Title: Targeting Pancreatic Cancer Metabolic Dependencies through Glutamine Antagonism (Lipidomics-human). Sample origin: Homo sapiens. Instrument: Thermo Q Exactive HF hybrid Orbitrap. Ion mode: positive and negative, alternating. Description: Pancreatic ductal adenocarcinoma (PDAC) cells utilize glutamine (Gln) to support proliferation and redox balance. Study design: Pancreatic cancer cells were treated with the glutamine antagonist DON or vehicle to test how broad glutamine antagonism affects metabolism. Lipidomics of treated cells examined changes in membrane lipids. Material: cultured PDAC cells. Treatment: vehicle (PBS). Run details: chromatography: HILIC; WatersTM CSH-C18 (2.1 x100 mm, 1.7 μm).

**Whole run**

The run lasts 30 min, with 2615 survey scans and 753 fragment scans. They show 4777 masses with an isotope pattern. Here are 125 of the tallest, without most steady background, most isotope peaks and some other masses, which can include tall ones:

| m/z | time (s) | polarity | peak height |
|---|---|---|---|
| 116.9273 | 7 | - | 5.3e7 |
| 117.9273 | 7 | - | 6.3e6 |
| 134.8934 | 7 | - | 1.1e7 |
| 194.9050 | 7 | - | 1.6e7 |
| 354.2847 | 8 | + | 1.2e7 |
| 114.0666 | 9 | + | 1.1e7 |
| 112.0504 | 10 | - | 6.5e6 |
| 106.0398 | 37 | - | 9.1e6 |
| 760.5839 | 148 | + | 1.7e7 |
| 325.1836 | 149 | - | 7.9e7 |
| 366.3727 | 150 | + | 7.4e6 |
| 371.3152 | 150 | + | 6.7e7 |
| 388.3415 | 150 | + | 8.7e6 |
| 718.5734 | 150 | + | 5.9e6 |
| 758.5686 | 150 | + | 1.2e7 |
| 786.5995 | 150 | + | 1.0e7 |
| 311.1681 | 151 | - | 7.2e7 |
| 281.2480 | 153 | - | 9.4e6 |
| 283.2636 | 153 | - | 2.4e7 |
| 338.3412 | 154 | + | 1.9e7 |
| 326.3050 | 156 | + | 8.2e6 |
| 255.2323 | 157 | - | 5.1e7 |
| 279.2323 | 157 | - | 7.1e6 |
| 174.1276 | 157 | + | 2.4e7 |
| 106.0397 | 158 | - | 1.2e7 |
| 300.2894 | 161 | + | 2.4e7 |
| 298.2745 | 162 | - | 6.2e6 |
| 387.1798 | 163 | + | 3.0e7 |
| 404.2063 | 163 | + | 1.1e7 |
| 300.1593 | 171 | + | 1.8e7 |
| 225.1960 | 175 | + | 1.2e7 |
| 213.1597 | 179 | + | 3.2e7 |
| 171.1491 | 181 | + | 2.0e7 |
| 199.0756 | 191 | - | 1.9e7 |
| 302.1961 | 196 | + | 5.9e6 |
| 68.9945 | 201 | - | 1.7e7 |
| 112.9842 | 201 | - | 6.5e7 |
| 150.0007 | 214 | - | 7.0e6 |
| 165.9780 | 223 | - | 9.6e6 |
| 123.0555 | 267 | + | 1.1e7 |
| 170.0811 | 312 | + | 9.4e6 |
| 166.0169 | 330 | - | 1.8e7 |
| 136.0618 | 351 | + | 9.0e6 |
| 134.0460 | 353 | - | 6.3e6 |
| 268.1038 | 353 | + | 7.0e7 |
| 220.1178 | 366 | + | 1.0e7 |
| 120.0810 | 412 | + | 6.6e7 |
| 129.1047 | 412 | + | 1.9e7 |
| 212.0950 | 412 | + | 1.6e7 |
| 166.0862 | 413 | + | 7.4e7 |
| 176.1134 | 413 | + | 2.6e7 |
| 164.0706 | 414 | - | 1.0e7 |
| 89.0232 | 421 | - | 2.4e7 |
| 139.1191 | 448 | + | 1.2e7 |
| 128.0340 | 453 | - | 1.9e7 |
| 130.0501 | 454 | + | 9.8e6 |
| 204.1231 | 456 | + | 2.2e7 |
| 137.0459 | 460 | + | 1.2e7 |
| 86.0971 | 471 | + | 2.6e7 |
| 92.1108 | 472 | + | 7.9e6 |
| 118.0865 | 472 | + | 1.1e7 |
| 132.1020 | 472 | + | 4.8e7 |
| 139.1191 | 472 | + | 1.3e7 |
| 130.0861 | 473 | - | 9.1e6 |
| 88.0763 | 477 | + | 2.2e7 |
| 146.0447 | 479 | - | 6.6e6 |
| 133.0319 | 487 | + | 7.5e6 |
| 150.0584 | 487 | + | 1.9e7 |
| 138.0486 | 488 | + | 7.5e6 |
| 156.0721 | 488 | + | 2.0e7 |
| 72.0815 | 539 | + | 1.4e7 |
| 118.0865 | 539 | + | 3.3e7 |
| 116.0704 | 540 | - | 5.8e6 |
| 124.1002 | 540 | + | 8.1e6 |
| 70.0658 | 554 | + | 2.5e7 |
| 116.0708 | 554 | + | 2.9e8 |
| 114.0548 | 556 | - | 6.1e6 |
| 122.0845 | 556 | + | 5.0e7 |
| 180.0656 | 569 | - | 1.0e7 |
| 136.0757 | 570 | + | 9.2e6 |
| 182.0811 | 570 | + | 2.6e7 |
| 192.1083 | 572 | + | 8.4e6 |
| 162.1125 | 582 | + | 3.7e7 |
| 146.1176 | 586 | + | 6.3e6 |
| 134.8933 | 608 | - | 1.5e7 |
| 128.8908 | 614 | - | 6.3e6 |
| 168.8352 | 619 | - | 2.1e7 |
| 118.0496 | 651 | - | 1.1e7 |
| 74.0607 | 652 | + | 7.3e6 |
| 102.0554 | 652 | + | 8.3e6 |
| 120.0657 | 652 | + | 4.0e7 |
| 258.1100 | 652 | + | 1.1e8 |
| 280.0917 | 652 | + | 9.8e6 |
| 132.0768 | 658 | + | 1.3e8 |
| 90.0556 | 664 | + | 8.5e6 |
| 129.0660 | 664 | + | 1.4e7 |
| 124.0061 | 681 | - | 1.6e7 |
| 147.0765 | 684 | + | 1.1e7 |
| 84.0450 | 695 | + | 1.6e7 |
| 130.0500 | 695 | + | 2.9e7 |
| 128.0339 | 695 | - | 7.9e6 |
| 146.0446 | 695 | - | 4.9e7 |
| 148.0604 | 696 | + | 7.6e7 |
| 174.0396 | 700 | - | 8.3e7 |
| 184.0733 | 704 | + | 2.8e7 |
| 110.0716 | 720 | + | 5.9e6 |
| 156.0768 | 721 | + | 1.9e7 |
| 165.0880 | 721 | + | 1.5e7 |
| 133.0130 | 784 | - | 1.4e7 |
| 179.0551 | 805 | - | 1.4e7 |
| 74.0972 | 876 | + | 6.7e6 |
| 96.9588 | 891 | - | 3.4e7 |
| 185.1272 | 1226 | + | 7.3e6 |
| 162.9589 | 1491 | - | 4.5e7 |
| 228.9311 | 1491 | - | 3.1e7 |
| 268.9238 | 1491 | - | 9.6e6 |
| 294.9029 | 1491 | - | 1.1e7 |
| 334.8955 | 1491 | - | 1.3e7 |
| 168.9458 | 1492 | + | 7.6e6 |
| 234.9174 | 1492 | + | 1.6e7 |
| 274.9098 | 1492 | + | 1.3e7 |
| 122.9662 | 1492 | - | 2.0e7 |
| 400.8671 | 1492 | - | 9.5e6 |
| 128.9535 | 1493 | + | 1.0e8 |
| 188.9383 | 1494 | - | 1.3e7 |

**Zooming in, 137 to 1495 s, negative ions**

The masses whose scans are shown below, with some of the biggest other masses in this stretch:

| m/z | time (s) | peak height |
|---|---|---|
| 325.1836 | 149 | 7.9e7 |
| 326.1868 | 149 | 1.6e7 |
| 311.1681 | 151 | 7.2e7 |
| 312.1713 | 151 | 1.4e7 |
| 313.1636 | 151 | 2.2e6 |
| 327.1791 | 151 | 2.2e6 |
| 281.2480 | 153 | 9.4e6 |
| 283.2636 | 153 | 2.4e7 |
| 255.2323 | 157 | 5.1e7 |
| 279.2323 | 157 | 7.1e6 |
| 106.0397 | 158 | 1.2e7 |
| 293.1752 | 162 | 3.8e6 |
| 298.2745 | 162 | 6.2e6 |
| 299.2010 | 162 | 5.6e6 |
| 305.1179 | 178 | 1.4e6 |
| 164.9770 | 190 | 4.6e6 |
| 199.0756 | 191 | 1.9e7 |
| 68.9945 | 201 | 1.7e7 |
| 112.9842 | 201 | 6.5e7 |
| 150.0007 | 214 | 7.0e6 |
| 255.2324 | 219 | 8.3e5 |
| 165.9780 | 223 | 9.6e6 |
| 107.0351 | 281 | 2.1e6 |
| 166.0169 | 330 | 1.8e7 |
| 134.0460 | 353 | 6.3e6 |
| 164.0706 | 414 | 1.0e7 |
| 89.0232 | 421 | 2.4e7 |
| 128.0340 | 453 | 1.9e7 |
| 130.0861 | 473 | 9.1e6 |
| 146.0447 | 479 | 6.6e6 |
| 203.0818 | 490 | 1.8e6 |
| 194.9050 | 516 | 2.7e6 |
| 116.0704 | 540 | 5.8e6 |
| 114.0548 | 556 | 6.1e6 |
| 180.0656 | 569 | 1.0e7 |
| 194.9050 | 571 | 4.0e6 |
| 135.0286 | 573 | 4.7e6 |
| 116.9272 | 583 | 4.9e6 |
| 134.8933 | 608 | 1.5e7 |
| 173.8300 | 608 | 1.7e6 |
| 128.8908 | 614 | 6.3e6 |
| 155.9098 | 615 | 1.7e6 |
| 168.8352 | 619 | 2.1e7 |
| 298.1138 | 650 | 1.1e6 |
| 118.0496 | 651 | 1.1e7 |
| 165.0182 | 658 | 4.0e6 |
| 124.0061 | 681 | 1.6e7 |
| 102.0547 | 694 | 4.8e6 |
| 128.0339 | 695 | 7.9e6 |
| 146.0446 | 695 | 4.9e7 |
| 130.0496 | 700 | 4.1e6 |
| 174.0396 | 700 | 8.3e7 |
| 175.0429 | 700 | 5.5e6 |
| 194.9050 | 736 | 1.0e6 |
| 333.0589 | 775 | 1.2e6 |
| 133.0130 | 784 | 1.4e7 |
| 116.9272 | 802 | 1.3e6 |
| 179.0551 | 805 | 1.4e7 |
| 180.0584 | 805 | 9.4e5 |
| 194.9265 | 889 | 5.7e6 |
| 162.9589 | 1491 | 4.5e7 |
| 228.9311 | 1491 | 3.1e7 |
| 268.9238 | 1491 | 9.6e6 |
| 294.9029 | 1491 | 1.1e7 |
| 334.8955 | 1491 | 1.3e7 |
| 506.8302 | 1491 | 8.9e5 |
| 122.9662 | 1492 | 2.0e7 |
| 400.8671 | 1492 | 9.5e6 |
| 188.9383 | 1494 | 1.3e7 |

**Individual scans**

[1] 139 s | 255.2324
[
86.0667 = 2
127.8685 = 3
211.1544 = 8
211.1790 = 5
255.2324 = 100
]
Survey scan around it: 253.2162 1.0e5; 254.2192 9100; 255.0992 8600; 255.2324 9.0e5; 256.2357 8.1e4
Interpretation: Tentative composition C16H31O2-.

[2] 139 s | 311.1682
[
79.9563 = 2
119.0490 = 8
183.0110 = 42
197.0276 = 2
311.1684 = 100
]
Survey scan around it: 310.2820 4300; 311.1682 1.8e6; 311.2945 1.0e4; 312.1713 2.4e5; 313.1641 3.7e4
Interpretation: The ion is C17H27O3S-. A better scan would help confirm this.

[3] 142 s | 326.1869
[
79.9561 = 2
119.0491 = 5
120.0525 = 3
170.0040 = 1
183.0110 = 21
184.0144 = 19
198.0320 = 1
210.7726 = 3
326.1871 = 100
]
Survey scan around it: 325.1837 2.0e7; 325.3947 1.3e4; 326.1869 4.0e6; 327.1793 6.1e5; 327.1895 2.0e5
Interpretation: The ion is C18H29O3S-. What was isolated is the M+1 isotope of that ion.

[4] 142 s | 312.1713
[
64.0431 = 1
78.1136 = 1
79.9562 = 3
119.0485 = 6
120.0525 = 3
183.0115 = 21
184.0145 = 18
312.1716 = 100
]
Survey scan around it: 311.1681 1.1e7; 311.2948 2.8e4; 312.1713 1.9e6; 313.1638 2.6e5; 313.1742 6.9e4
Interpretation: The ion is C17H27O3S-. What was isolated is the M+1 isotope of that ion.

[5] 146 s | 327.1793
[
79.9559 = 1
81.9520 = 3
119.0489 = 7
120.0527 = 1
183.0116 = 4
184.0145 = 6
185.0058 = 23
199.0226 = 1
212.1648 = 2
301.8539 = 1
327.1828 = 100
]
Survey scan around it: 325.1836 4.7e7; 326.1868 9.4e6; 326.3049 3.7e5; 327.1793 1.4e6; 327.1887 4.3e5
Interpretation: Tentative composition C18H29O3S-. What was isolated is the M+2 isotope of that ion.

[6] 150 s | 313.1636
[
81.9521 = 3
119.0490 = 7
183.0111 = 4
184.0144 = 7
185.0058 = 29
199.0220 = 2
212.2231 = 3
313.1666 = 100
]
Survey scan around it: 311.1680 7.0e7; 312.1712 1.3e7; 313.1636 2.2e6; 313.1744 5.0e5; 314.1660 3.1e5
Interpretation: Tentative composition C17H27O3S-. What was isolated is the M+2 isotope of that ion.

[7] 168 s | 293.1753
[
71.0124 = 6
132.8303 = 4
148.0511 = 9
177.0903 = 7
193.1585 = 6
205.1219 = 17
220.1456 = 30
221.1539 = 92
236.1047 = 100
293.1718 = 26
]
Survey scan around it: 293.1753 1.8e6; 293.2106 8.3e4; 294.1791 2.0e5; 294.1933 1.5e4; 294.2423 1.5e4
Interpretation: Tentative composition C17H25O4-. The call may need more than this one scan.

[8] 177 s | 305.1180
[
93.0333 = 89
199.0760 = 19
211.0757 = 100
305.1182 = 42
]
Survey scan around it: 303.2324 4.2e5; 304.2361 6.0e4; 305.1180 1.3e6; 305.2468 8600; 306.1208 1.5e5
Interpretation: Formula candidates: C15H18ClN4O-, score 0.11.

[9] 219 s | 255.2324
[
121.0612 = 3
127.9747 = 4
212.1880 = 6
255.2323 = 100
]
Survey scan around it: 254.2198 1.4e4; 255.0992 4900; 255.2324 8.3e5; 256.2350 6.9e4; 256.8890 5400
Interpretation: Tentative composition C16H31O2-.

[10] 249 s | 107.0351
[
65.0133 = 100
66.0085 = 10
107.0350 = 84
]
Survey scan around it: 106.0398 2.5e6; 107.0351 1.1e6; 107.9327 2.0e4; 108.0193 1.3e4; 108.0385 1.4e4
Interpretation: Tentative composition C3H7O4-. Much of the strong signal is not assigned to this ion.

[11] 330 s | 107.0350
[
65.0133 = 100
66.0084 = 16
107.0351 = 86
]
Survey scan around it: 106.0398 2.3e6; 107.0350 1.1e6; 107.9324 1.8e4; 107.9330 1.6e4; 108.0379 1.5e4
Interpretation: Tentative composition C3H7O4-. A better scan would help confirm this. Much of the strong signal is not assigned to this ion.

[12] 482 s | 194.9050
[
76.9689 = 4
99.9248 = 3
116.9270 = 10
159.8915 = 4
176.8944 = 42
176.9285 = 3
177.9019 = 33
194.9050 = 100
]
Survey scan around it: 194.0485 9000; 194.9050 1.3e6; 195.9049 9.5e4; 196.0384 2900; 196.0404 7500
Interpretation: Reads as inorganic or metal-containing ion. Confidence 0.80.

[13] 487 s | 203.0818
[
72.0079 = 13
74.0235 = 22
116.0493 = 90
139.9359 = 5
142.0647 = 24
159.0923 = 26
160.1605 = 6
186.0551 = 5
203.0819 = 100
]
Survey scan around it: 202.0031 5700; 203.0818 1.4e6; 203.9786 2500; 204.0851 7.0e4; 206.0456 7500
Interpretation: Tentative composition C11H11N2O2-. The call may need more than this one scan.

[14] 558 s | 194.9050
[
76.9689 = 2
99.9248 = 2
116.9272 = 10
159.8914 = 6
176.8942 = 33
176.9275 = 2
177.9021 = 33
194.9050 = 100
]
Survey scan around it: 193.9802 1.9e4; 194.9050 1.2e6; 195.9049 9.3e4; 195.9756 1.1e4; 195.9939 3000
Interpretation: Reads as inorganic or metal-containing ion. Confidence 0.80.

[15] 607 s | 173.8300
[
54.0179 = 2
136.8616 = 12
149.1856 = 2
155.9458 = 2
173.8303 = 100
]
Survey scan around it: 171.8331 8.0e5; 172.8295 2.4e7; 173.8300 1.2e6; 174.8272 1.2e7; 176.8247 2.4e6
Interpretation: Reads as inorganic or metal-containing ion. Confidence 0.65.

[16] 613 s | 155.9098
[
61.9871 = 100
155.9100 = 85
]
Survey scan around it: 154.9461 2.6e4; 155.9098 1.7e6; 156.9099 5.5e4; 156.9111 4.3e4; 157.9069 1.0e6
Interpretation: Reads as inorganic or metal-containing ion. Confidence 0.65.

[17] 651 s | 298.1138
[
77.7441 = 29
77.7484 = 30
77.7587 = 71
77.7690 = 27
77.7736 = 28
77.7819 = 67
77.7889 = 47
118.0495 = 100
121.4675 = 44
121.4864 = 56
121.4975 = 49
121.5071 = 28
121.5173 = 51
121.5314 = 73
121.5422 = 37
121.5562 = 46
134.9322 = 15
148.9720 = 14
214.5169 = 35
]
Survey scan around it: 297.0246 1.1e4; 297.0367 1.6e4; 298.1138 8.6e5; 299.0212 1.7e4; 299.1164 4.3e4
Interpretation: The ion is C10H20NO9-. A better scan would help confirm this. Much of the strong signal is not assigned to this ion.

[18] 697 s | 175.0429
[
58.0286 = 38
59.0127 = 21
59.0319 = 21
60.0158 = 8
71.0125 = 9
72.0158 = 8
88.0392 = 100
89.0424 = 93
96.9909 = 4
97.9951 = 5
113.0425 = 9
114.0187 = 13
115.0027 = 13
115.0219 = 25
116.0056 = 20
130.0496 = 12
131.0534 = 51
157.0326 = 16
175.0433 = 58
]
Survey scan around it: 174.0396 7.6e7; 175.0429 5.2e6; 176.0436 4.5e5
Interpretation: Losses from the precursor: H2O to 157.0326, CO2 to 131.0534, C2H4O2 to 115.0219, C3H2O3 to 89.0424.

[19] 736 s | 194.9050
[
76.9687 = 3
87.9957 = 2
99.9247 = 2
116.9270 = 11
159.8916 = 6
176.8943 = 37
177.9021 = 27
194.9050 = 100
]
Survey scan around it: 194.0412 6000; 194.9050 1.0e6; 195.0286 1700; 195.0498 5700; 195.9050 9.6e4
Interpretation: Reads as inorganic or metal-containing ion. Confidence 0.80.

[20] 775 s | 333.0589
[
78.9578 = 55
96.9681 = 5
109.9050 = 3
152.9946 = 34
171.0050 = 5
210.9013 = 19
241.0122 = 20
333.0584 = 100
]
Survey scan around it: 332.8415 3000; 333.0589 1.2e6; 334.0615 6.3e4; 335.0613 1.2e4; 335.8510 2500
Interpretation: The ion is C9H18O11P-. A better scan would help confirm this.

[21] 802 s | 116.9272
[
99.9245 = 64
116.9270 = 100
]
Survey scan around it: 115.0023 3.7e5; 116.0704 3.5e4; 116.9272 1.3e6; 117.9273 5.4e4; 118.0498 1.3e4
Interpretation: Reads as inorganic or metal-containing ion. Confidence 0.65.

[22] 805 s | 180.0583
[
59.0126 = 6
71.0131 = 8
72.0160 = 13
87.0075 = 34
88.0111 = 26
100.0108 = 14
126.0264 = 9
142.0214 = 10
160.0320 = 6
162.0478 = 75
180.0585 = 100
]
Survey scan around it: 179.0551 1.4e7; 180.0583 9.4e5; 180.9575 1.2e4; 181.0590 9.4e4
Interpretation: Losses from the precursor: H2O to 162.0478, 3 H2O to 126.0264.

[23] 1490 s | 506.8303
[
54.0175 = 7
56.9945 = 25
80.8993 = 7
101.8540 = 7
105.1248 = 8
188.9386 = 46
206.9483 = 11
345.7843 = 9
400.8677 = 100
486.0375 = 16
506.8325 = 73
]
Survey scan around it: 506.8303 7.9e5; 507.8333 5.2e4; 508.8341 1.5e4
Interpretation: Reads as inorganic or metal-containing ion. Confidence 0.80.

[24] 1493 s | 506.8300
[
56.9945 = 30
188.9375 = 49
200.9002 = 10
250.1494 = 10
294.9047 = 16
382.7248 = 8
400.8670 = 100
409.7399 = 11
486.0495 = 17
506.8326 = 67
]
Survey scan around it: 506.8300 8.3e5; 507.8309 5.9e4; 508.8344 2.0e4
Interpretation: Reads as inorganic or metal-containing ion. Confidence 0.80.

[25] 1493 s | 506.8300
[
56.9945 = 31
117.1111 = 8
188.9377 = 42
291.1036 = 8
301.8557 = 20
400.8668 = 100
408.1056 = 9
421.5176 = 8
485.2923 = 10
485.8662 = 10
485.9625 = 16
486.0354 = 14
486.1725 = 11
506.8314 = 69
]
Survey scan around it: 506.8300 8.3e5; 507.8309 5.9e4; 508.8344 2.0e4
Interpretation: Reads as inorganic or metal-containing ion. Confidence 0.80.

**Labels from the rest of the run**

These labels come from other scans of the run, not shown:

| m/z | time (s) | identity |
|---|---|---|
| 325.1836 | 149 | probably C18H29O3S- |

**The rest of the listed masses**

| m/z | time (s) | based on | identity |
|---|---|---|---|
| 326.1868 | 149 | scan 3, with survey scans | probably an isotope peak of 325.1836 |
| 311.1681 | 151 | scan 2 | probably C17H27O3S- |
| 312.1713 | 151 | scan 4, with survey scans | probably an isotope peak of 311.1681 |
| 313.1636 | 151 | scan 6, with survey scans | probably an isotope peak of 311.1681 |
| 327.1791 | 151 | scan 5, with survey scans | probably an isotope peak of 325.1836 |
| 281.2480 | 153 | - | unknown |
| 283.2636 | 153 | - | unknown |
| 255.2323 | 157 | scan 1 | tentatively C16H31O2- |
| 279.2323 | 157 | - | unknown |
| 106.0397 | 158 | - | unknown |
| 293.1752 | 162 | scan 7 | tentatively C17H25O4- |
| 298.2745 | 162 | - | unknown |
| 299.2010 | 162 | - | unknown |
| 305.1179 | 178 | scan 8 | unknown |
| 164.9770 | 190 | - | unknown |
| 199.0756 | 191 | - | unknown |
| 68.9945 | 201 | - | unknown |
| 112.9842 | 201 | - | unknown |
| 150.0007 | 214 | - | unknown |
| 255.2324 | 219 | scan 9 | tentatively C16H31O2- |
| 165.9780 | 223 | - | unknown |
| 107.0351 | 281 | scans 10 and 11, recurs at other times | tentatively C3H7O4- (the spectrum may be mixed) (perhaps background, or a peak's tail) |
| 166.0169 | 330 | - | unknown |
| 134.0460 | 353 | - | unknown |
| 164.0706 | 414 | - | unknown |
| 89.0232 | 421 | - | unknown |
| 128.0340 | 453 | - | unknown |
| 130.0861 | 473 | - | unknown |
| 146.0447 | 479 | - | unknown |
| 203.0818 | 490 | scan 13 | tentatively C11H11N2O2- |
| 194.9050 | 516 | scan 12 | probably an inorganic or metal-containing ion |
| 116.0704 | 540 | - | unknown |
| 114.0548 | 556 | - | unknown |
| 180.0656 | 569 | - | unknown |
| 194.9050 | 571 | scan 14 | probably an inorganic or metal-containing ion |
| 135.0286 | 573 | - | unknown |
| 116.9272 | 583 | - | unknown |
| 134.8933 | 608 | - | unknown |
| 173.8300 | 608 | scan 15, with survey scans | probably an isotope peak of 170.8321 |
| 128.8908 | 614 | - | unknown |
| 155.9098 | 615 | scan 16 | probably an inorganic or metal-containing ion |
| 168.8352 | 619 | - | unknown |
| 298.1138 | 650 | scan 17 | probably C10H20NO9- (the spectrum may be mixed) |
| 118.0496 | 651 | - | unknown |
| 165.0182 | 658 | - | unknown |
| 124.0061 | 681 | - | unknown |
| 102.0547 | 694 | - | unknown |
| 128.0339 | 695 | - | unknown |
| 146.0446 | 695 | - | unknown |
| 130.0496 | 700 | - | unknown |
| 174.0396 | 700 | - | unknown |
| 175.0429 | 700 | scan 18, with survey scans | probably an isotope peak of 174.0396 |
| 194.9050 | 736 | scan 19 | probably an inorganic or metal-containing ion |
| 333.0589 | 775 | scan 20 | probably C9H18O11P- |
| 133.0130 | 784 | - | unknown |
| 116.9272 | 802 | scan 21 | probably an inorganic or metal-containing ion |
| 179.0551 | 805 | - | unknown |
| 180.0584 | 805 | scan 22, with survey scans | probably an isotope peak of 179.0551 |
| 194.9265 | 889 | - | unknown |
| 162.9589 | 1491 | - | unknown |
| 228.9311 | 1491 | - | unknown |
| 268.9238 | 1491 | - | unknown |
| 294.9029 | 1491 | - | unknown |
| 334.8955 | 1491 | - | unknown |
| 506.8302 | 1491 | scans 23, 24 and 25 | probably an inorganic or metal-containing ion |
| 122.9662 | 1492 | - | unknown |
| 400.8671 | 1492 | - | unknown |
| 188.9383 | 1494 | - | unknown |